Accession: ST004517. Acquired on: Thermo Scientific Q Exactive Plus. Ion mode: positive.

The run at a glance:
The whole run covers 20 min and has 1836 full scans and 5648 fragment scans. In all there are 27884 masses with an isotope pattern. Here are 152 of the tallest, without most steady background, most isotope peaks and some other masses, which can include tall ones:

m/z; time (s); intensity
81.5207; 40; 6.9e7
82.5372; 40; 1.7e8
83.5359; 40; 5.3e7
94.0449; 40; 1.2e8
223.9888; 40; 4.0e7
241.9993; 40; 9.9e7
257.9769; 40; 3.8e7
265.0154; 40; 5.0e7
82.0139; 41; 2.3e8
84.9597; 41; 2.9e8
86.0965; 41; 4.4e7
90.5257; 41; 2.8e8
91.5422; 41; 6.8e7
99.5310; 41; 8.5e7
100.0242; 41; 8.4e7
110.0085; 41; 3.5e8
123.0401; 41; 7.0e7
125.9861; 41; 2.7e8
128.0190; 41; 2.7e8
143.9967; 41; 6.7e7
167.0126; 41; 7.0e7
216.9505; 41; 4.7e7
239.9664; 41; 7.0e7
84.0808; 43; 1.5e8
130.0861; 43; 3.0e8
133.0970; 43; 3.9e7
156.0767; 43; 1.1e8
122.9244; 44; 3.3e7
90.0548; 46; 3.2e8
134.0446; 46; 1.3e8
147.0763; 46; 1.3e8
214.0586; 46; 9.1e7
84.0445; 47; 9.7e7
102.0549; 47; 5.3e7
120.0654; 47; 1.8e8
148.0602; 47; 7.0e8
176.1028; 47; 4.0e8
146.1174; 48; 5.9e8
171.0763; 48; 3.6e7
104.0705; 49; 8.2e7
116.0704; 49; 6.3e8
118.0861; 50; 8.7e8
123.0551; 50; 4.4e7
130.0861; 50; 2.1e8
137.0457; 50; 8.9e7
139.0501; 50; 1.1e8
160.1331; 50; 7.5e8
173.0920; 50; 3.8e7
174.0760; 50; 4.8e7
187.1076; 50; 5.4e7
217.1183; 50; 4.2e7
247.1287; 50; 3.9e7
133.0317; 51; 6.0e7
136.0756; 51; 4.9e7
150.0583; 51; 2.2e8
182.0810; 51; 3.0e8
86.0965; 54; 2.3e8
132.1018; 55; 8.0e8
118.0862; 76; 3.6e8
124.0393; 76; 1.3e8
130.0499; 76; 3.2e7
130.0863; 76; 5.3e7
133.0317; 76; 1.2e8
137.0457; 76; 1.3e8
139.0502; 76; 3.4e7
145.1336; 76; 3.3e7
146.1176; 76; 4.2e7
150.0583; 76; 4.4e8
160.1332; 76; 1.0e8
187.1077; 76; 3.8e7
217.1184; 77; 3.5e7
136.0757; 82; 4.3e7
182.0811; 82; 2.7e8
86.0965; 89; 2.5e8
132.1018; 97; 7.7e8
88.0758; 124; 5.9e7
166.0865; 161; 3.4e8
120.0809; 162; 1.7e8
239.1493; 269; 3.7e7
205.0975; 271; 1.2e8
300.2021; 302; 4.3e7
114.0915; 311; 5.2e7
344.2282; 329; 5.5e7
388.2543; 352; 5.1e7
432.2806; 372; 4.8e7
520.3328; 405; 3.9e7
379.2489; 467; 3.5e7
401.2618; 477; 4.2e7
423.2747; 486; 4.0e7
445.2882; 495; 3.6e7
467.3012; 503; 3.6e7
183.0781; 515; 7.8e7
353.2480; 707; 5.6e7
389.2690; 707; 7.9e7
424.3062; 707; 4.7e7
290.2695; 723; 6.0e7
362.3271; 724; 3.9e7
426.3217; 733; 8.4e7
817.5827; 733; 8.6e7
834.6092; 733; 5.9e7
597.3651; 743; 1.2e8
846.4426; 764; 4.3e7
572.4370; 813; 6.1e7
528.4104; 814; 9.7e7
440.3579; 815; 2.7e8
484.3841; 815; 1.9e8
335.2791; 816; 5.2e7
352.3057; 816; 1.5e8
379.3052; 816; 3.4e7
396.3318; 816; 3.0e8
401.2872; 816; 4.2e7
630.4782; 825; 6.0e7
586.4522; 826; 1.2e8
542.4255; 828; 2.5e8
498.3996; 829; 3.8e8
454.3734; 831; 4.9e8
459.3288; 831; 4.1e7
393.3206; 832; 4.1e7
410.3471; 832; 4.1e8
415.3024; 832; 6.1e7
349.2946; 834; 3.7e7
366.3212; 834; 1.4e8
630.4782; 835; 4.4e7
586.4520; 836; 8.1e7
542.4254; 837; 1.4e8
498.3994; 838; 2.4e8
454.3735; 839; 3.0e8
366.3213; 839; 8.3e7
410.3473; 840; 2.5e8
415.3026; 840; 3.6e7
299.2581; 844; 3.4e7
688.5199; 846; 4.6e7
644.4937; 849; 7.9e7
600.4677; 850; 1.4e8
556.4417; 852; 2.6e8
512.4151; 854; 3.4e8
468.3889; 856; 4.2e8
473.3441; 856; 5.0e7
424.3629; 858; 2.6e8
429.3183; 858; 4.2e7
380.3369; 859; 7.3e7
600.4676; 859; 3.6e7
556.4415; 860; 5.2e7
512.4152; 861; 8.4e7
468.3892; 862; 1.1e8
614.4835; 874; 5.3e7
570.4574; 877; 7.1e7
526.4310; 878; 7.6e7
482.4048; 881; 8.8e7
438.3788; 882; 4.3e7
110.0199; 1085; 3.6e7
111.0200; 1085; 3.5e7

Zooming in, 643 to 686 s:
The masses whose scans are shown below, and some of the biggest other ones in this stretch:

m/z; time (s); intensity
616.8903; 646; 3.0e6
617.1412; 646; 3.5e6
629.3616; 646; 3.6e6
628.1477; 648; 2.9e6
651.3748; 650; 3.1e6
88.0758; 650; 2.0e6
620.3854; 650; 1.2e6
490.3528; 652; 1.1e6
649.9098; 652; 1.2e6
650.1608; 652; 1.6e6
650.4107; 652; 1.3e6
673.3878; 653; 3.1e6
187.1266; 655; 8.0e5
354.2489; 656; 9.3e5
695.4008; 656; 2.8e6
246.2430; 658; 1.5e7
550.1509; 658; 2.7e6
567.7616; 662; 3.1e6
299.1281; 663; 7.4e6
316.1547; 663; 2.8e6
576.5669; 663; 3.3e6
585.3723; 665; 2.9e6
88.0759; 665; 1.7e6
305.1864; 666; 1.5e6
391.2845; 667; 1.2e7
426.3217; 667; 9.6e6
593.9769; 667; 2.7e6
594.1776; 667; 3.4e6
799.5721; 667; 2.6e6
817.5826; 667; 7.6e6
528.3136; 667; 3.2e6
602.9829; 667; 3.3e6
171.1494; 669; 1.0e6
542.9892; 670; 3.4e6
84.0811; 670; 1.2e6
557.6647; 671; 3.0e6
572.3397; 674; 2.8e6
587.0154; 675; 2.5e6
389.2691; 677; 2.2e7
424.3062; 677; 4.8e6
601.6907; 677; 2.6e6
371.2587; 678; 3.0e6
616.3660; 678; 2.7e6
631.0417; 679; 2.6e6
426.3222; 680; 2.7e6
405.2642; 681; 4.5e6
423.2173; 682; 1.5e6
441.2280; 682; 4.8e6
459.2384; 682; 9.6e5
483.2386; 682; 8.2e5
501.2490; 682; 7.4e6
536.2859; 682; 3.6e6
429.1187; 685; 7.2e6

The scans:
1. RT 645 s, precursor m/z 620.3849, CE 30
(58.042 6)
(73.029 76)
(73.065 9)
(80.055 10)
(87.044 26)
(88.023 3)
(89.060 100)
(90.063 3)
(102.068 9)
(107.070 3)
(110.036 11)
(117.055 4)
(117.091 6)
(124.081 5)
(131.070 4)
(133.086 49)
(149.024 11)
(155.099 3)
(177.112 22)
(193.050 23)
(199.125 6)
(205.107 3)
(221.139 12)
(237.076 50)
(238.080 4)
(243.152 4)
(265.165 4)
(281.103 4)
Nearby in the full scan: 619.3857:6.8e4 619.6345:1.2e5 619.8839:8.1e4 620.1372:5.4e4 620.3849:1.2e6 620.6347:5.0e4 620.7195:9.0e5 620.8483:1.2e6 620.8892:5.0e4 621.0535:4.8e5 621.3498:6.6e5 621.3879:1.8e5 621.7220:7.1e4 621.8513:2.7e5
Tentative composition C27H58NO14+. The spectrum may be mixed.
Peak formulas, by exact mass: 237.076 C12H13O5+; 221.139 C10H21O5+; 193.050 C10H9O4+; 177.112 C8H17O4+; 149.024 C8H5O3+; 133.086 C6H13O3+; 131.070 C6H11O3+; 117.091 C6H13O2+; 110.036 C6H6O2+•; 89.060 C4H9O2+; 87.044 C4H7O2+; 73.065 C4H9O+; 73.029 C3H5O2+
Ranked candidates for C27H54O14 [M+NH4]+: CCOC(=O)CCOCCOCCOCCOCCOCCOCCOCCOCCOCCOCCOCCO: 39%; not listed: 61%

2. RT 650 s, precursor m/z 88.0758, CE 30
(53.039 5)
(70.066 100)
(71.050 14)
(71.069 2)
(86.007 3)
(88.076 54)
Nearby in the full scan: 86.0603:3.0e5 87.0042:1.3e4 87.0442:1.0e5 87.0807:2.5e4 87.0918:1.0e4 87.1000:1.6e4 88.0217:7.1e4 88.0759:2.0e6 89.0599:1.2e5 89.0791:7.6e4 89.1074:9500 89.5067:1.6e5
Ion C4H10NO+, likely [M+H]+ of C4H9NO; structure open.
Peak formulas, by exact mass: 88.076 precursor; 71.050 C4H7O+ (loss of NH3); 70.066 C4H8N+ (loss of H2O); 53.039 C4H5+ (loss of H2O + NH3)
Ranked candidates for C4H9NO [M+H]+: 3-iminobutan-2-ol, CC(=N)C(C)O: 13%; 4-iminobutan-2-ol, CC(O)CC=N: 8%; 4-iminobutan-1-ol, N=CCCCO: 5%; not listed: 74%

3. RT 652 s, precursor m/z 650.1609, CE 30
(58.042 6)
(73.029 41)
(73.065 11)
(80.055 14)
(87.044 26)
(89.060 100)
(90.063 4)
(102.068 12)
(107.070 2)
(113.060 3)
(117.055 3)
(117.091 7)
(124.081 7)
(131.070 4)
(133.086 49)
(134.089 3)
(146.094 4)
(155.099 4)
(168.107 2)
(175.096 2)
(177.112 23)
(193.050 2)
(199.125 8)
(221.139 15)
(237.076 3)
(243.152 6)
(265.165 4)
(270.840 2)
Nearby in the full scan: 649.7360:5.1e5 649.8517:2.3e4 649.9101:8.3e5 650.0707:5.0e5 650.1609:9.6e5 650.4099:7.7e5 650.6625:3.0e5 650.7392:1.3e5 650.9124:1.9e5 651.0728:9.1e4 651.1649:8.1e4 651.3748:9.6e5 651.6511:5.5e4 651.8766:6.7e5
By mass alone: 133.086 C6H13O3+, 117.091 C6H13O2+, 89.060 C4H9O2+, 87.044 C4H7O2+, 73.065 C4H9O+, 73.029 C3H5O2+. No formula scored well. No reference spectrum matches. The spectrum may be mixed.

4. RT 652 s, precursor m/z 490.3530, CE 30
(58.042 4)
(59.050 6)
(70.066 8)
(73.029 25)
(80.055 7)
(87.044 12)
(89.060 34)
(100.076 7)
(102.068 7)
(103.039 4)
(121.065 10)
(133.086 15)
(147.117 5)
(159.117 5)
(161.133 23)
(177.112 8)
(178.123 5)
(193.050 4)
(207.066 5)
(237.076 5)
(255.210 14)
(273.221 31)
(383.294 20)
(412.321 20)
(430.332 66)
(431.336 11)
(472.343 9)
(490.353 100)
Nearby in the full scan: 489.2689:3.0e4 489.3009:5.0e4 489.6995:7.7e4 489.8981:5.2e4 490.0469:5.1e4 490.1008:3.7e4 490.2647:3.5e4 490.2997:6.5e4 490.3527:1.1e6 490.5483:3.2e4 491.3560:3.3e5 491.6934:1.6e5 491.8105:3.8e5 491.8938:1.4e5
Tentative composition C29H48NO5+. Class: Steroids and steroid derivatives.
Peak formulas, by exact mass: 490.353 precursor; 472.343 C29H46NO4+ (loss of H2O); 430.332 C27H44NO3+ (loss of C2H4O2); 412.321 C27H42NO2+ (loss of C2H6O3); 383.294 C26H39O2+ (loss of C3H9NO3); 273.221 C19H29O+; 255.210 C19H27+; 237.076 C12H13O5+; 207.066 C11H11O4+; 193.050 C10H9O4+; 178.123 C11H16NO+; 161.133 C12H17+; 159.117 C12H15+; 147.117 C11H15+; 121.065 C8H9O+; 103.039 C4H7O3+; 100.076 C5H10NO+; 87.044 C4H7O2+; 73.029 C3H5O2+; 70.066 C4H8N+; 59.050 C3H7O+

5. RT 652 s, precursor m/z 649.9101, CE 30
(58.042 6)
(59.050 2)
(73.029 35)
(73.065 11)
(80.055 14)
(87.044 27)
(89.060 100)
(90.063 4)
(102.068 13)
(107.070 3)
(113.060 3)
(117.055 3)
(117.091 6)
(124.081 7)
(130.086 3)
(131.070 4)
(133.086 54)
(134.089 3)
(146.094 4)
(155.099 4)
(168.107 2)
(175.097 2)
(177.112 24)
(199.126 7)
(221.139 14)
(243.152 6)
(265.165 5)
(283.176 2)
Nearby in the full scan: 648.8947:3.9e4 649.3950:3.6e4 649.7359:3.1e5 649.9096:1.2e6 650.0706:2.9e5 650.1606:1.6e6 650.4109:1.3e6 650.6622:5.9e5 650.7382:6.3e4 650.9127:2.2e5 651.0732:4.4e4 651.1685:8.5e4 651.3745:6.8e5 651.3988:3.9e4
By mass alone: 133.086 C6H13O3+, 117.091 C6H13O2+, 89.060 C4H9O2+, 87.044 C4H7O2+, 73.065 C4H9O+, 73.029 C3H5O2+. No formula scored well. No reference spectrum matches. The spectrum may be mixed.

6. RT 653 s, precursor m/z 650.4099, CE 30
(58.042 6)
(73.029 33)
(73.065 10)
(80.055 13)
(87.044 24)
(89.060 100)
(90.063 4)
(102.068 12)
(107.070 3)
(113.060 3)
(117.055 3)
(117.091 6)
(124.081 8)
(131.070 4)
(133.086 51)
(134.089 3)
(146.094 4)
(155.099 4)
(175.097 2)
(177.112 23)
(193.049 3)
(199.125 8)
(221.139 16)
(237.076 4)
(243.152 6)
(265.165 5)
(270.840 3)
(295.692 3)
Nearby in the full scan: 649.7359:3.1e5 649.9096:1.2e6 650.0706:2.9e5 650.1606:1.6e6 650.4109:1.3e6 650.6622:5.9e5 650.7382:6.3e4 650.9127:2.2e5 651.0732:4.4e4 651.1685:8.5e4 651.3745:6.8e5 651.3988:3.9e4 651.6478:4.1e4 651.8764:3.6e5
By mass alone: 133.086 C6H13O3+, 117.091 C6H13O2+, 89.060 C4H9O2+, 87.044 C4H7O2+, 73.065 C4H9O+, 73.029 C3H5O2+. No formula scored well. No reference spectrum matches. The spectrum may be mixed.

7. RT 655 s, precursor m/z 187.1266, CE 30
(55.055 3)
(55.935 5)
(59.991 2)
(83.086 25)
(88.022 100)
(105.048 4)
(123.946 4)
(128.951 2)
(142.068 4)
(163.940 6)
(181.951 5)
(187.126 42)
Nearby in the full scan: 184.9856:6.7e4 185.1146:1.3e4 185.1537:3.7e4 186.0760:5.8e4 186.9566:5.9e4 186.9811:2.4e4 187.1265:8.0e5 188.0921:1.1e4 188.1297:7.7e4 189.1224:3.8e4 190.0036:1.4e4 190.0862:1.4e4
[M+H]+ of C9H18N2S; a weak lead is 3-cyclohexyl-1,1-dimethylthiourea, CN(C)C(=S)NC1CCCCC1 or something close to it.
Peak formulas, by exact mass: 187.126 precursor; 142.068 C7H12NS+ (loss of C2H7N); 88.022 C3H6NS+ (loss of C6H13N); 83.086 C6H11+ (loss of C3H8N2S)
Ranked candidates for C9H18N2S [M+H]+: 3-cyclohexyl-1,1-dimethylthiourea, CN(C)C(=S)NC1CCCCC1: 47%; not listed: 53%

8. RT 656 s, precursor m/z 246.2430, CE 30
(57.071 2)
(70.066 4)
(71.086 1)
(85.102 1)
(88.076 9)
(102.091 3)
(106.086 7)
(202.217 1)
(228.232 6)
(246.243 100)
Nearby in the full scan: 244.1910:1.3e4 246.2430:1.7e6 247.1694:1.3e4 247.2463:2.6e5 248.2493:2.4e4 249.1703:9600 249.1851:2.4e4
Composition C14H32NO2+; not identified further.
Peak formulas, by exact mass: 246.243 precursor; 228.232 C14H30NO+ (loss of H2O); 202.217 C12H28NO+ (loss of C2H4O); 85.102 C6H13+ (loss of C8H19NO2); 71.086 C5H11+ (loss of C9H21NO2); 57.071 C4H9+ (loss of C10H23NO2)

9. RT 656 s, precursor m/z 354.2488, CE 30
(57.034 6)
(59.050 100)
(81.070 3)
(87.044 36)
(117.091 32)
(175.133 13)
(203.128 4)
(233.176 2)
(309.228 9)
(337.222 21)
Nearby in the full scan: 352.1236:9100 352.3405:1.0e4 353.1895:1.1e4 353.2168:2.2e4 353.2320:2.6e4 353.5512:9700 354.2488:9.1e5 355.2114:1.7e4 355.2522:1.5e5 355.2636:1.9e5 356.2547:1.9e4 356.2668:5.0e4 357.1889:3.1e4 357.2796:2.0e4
Ion C16H36NO7+, likely [M+NH4]+ of C16H32O7; structure open.
Peak formulas, by exact mass: 337.222 C16H33O7+ (loss of NH3); 309.228 C15H33O6+ (loss of CH3NO); 175.133 C9H19O3+ (loss of C7H17NO4); 117.091 C6H13O2+; 87.044 C4H7O2+; 59.050 C3H7O+; 57.034 C3H5O+
Ranked candidates for C16H32O7 [M+NH4]+: CC(O)COC(C)COC(C)COC(C)COC(C)COC=O (in silico): 11%; CC(COC(C)COC(C)COC(C)COC(C)CO)OC=O (in silico): 5%; not listed: 84%

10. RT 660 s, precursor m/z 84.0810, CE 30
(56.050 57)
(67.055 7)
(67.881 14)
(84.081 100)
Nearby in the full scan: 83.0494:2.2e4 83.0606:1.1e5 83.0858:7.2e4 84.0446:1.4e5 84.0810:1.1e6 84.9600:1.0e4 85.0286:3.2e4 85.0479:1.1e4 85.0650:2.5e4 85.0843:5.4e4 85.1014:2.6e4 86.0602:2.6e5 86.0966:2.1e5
Composition C5H10N+; not identified further. May be an in-source fragment.
Peak formulas, by exact mass: 84.081 precursor; 67.055 C5H7+ (loss of NH3); 56.050 C3H6N+ (loss of C2H4)

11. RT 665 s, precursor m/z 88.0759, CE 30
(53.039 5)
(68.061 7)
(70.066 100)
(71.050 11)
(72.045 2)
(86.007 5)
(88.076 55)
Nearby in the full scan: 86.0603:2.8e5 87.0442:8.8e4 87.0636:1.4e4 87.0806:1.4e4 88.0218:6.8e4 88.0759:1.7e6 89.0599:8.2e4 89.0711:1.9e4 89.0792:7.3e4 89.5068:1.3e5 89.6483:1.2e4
Composition C4H10NO+; not identified further.
Peak formulas, by exact mass: 88.076 precursor; 71.050 C4H7O+ (loss of NH3); 70.066 C4H8N+ (loss of H2O); 53.039 C4H5+ (loss of H2O + NH3)

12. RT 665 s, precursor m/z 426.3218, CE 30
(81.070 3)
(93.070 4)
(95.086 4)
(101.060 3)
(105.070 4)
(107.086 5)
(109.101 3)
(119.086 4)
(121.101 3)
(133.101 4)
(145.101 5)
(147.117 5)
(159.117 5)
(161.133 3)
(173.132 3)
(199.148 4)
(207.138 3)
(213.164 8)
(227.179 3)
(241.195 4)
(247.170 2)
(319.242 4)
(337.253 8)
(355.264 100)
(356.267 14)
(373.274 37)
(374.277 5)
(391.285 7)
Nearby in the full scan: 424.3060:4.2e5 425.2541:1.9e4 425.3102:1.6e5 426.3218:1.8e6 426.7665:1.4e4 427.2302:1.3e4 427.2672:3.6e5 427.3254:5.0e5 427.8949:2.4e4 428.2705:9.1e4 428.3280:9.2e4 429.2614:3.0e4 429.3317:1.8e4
[M+NH4]+ of cholic acid (C24H40O5); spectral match. CC(CCC(=O)O)C1CCC2C3C(O)CC4CC(O)CCC4(C)C3CC(O)C12C. Compound class: Lipids and lipid-like molecules / Steroids and steroid derivatives.
Peak formulas, by exact mass: 373.274 C24H37O3+ (loss of 2 H2O + NH3); 355.264 C24H35O2+; 337.253 C24H33O+; 227.179 C17H23+; 213.164 C16H21+; 207.138 C13H19O2+; 199.148 C15H19+; 173.132 C13H17+; 161.133 C12H17+; 159.117 C12H15+; 147.117 C11H15+; 145.101 C11H13+; 133.101 C10H13+; 121.101 C9H13+; 119.086 C9H11+; 109.101 C8H13+; 107.086 C8H11+; 105.070 C8H9+; 101.060 C5H9O2+ (*C(C)CCC(=O)O); 95.086 C7H11+; 93.070 C7H9+; 81.070 C6H9+

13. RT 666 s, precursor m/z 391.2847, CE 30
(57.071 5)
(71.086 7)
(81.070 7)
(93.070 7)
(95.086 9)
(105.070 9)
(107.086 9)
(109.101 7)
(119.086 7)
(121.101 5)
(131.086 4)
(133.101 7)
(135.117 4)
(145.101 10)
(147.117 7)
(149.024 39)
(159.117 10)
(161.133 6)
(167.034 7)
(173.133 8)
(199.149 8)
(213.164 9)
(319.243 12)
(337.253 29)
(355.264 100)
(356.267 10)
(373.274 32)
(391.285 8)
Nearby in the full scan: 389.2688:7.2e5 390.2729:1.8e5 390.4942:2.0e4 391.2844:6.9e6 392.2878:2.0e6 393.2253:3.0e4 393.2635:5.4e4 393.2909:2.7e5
Elutes with scan 12, and the two masses fit one molecule, C24H40O5, as [M+NH4]+ there and [M+H-H2O]+ here. The ion is then C24H39O4+.
Peak formulas, by exact mass: 391.285 precursor; 373.274 C24H37O3+ (loss of H2O); 355.264 C24H35O2+ (loss of 2 H2O); 337.253 C24H33O+ (loss of 3 H2O); 319.243 C24H31+; 213.164 C16H21+ (loss of C8H18O4); 199.149 C15H19+ (loss of C9H20O4); 173.133 C13H17+; 167.034 C8H7O4+; 161.133 C12H17+; 159.117 C12H15+; 149.024 C8H5O3+; 147.117 C11H15+; 145.101 C11H13+; 135.117 C10H15+; 133.101 C10H13+; 131.086 C10H11+; 121.101 C9H13+; 119.086 C9H11+; 109.101 C8H13+; 107.086 C8H11+; 105.070 C8H9+; 95.086 C7H11+; 93.070 C7H9+; 81.070 C6H9+; 71.086 C5H11+; 57.071 C4H9+

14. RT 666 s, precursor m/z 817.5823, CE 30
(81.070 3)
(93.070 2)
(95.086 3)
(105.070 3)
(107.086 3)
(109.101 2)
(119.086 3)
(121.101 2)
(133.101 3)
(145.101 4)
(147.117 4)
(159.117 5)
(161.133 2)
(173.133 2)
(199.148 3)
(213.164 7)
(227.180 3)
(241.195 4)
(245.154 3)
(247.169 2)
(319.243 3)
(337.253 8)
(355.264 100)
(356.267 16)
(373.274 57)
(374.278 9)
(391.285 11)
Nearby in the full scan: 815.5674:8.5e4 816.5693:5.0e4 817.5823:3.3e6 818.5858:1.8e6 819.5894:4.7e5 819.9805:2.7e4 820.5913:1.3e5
Appears at about the same time as scan 12, and together they fit one molecule, C24H40O5, as [M+NH4]+ there and [2M+H]+ here. The ion is then C48H81O10+.
Peak formulas, by exact mass: 391.285 C24H39O4+; 373.274 C24H37O3+; 355.264 C24H35O2+; 337.253 C24H33O+; 213.164 C16H21+; 159.117 C12H15+

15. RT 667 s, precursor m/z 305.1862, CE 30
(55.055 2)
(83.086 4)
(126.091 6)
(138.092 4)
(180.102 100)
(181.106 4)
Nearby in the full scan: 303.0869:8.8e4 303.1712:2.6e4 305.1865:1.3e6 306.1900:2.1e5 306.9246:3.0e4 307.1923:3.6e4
Formula only (level 4): C17H24N2O3, [M+H]+.
Peak formulas, by exact mass: 180.102 C10H14NO2+ (loss of C7H11NO); 138.092 C8H12NO+ (loss of C9H13NO2); 126.091 C7H12NO+ (loss of C10H13NO2); 83.086 C6H11+

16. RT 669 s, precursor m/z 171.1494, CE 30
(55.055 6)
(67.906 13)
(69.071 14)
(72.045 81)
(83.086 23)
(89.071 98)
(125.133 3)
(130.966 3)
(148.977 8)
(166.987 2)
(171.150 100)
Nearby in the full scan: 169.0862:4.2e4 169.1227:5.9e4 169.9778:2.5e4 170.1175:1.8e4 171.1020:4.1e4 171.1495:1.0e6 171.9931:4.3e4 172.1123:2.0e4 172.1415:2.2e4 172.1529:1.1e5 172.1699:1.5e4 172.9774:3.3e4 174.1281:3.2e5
Ion C9H19N2O+, likely [M+H]+ of C9H18N2O; structure open.
Peak formulas, by exact mass: 171.150 precursor; 89.071 C3H9N2O+ (loss of C6H10); 83.086 C6H11+ (loss of C3H8N2O); 72.045 C3H6NO+ (loss of C6H13N); 69.071 C5H9+ (loss of C4H10N2O); 55.055 C4H7+ (loss of C5H12N2O)
Ranked candidates for C9H18N2O [M+H]+: 3-Cyclohexyl-1,1-dimethylurea, CN(C)C(=O)NC1CCCCC1: 28%; not listed: 72%

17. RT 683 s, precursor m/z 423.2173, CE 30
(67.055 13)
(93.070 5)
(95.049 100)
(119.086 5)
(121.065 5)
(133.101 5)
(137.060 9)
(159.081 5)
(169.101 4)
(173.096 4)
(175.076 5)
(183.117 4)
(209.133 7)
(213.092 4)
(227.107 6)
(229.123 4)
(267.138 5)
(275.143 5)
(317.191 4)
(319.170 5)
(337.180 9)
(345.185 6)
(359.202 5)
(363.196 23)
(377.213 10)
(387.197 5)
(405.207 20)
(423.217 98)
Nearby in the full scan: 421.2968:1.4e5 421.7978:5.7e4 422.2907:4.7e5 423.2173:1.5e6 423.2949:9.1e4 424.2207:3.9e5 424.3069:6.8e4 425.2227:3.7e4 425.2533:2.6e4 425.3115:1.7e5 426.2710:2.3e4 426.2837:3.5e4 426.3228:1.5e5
Composition C26H31O5+; not identified further.
Peak formulas, by exact mass: 423.217 precursor; 405.207 C26H29O4+ (loss of H2O); 387.197 C26H27O3+ (loss of 2 H2O); 363.196 C24H27O3+ (loss of C2H4O2); 359.202 C25H27O2+ (loss of CH2O2 + H2O); 345.185 C24H25O2+ (loss of C2H6O3); 337.180 C22H25O3+ (loss of C4H6O2); 319.170 C22H23O2+ (loss of C4H8O3); 275.143 C20H19O+ (loss of C6H12O4); 267.138 C18H19O2+ (loss of C8H12O3); 229.123 C15H17O2+ (loss of C11H14O3); 227.107 C15H15O2+ (loss of C11H16O3); 213.092 C14H13O2+; 209.133 C16H17+; 183.117 C14H15+; 175.076 C11H11O2+; 169.101 C13H13+; 159.081 C11H11O+; 137.060 C8H9O2+; 133.101 C10H13+; 121.065 C8H9O+; 119.086 C9H11+; 95.049 C6H7O+; 93.070 C7H9+; 67.055 C5H7+

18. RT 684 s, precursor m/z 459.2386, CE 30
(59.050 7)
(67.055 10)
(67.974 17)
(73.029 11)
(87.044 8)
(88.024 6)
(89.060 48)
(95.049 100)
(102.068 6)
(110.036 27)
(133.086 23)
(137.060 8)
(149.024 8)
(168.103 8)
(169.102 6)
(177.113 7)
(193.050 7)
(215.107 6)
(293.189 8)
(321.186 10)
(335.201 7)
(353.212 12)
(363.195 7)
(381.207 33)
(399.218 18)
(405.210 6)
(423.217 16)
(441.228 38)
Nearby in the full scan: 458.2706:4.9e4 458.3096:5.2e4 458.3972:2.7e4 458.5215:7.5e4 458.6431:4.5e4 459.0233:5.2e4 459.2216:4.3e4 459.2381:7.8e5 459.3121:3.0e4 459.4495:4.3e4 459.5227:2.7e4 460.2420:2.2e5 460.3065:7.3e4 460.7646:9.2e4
Ion C26H35O7+, likely [M+H]+ of C26H34O7; structure open.
Peak formulas, by exact mass: 441.228 C26H33O6+ (loss of H2O); 423.217 C26H31O5+ (loss of 2 H2O); 399.218 C24H31O5+ (loss of C2H4O2); 381.207 C24H29O4+ (loss of C2H6O3); 363.195 C24H27O3+; 353.212 C23H29O3+ (loss of C3H6O4); 335.201 C23H27O2+ (loss of C3H8O5); 321.186 C22H25O2+ (loss of C4H10O5); 215.107 C14H15O2+; 193.050 C10H9O4+; 169.102 C13H13+; 149.024 C8H5O3+; 137.060 C8H9O2+; 110.036 C6H6O2+•; 95.049 C6H7O+; 87.044 C4H7O2+; 73.029 C3H5O2+; 67.055 C5H7+; 59.050 C3H7O+

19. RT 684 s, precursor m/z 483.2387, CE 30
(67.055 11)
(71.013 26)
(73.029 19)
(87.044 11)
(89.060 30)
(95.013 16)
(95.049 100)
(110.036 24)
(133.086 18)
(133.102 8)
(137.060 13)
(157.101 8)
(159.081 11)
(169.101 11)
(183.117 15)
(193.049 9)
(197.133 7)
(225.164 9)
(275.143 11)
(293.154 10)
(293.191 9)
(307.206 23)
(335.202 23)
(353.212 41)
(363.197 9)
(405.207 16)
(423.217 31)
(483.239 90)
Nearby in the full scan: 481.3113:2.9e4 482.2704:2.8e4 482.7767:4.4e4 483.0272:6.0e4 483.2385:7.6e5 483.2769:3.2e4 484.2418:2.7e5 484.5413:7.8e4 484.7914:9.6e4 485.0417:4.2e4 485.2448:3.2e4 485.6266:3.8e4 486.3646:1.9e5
Composition C28H35O7+; not identified further.
Peak formulas, by exact mass: 483.239 precursor; 423.217 C26H31O5+ (loss of C2H4O2); 405.207 C26H29O4+ (loss of C2H6O3); 363.197 C24H27O3+ (loss of C4H8O4); 353.212 C23H29O3+ (loss of C5H6O4); 335.202 C23H27O2+ (loss of C5H8O5); 307.206 C22H27O+ (loss of C6H8O6); 293.191 C21H25O+ (loss of C7H10O6); 293.154 C20H21O2+ (loss of C8H14O5); 275.143 C20H19O+; 225.164 C17H21+; 197.133 C15H17+; 193.049 C10H9O4+; 183.117 C14H15+; 169.101 C13H13+; 159.081 C11H11O+; 157.101 C12H13+; 137.060 C8H9O2+; 133.102 C10H13+; 110.036 C6H6O2+•; 95.049 C6H7O+; 95.013 C5H3O2+; 87.044 C4H7O2+; 73.029 C3H5O2+; 71.013 C3H3O2+; 67.055 C5H7+

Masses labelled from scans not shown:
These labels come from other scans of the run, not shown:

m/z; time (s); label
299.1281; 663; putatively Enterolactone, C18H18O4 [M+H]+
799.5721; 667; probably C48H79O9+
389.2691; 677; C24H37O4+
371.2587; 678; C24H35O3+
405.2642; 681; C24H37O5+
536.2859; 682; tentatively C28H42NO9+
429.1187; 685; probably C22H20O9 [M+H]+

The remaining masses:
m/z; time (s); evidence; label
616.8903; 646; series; probably a PEG-type polymer or detergent, one of a series with steps of C2H4O
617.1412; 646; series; probably a PEG-type polymer or detergent, one of a series with steps of C2H4O
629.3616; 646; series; probably a PEG-type polymer or detergent, one of a series with steps of C2H4O
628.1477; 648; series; probably a PEG-type polymer or detergent, one of a series with steps of C2H4O
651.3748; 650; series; probably a PEG-type polymer or detergent, one of a series with steps of C2H4O
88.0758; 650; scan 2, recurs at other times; probably C4H9NO [M+H]+ (perhaps background, or a peak's tail)
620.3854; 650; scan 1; tentatively C27H58NO14+ (the spectrum may be mixed)
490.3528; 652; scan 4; tentatively C29H48NO5+
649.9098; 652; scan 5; no label
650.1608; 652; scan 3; no label
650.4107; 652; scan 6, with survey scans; probably an isotope peak of 649.9098
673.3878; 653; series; probably a PEG-type polymer or detergent, one of a series with steps of C2H4O
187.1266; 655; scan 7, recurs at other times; tentatively 3-cyclohexyl-1,1-dimethylthiourea or an isomer, C9H18N2S [M+H]+ (perhaps background, or a peak's tail)
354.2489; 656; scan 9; probably C16H32O7 [M+NH4]+
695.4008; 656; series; probably a PEG-type polymer or detergent, one of a series with steps of C2H4O
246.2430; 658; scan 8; C14H32NO2+
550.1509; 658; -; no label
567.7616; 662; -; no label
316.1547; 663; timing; probably [M+NH4]+ of the molecule that gives 299.1281 (putatively Enterolactone)
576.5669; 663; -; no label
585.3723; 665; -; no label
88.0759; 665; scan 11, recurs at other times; C4H10NO+ (perhaps background, or a peak's tail)
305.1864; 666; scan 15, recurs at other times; probably C17H24N2O3 [M+H]+ (perhaps background, or a peak's tail)
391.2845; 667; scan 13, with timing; probably [M+H-H2O]+ of the molecule that gives 426.3217 (putatively cholic acid)
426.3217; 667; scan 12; putatively cholic acid, C24H40O5 [M+NH4]+
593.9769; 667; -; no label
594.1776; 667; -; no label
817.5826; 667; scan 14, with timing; probably [2M+H]+ of the molecule that gives 426.3217 (putatively cholic acid)
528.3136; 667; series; probably a PEG-type polymer or detergent, one of a series with steps of C2H4O
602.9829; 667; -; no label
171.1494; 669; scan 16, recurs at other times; probably C9H18N2O [M+H]+ (perhaps background, or a peak's tail)
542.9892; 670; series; probably a PEG-type polymer or detergent, one of a series with steps of C2H4O
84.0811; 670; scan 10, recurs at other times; C5H10N+ (perhaps background, or a peak's tail)
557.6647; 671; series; probably a PEG-type polymer or detergent, one of a series with steps of C2H4O
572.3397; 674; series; probably a PEG-type polymer or detergent, one of a series with steps of C2H4O
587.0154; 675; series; probably a PEG-type polymer or detergent, one of a series with steps of C2H4O
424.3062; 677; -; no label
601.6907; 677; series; probably a PEG-type polymer or detergent, one of a series with steps of C2H4O
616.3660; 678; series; probably a PEG-type polymer or detergent, one of a series with steps of C2H4O
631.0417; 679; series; probably a PEG-type polymer or detergent, one of a series with steps of C2H4O
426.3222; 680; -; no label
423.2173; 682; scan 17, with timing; probably [M+H-2H2O]+ of the molecule that gives 459.2384 (C26H34O7)
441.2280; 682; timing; probably [M+H-H2O]+ of the molecule that gives 459.2384 (C26H34O7)
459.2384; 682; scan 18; probably C26H34O7 [M+H]+
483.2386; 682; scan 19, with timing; probably [M+H-2H2O]+ of the molecule that gives 536.2859 (tentatively C28H38O9)
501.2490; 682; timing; probably [M+H-H2O]+ of the molecule that gives 536.2859 (tentatively C28H38O9)

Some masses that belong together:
- At 663 s, 2 masses probably come from one molecule, putatively Enterolactone (C18H18O4): 299.1281 [M+H]+ and 316.1547 [M+NH4]+.
- At 667 s, 3 masses probably come from one molecule, putatively cholic acid (C24H40O5): 426.3217 [M+NH4]+, 391.2845 [M+H-H2O]+ and 817.5826 [2M+H]+.
- At 682 s, 3 masses probably come from one molecule, C26H34O7: 459.2384 [M+H]+, 441.2280 [M+H-H2O]+ and 423.2173 [M+H-2H2O]+.
- At 682 s, 3 masses probably come from one molecule, C28H38O9: 536.2859 [M+NH4]+, 501.2490 [M+H-H2O]+ and 483.2386 [M+H-2H2O]+.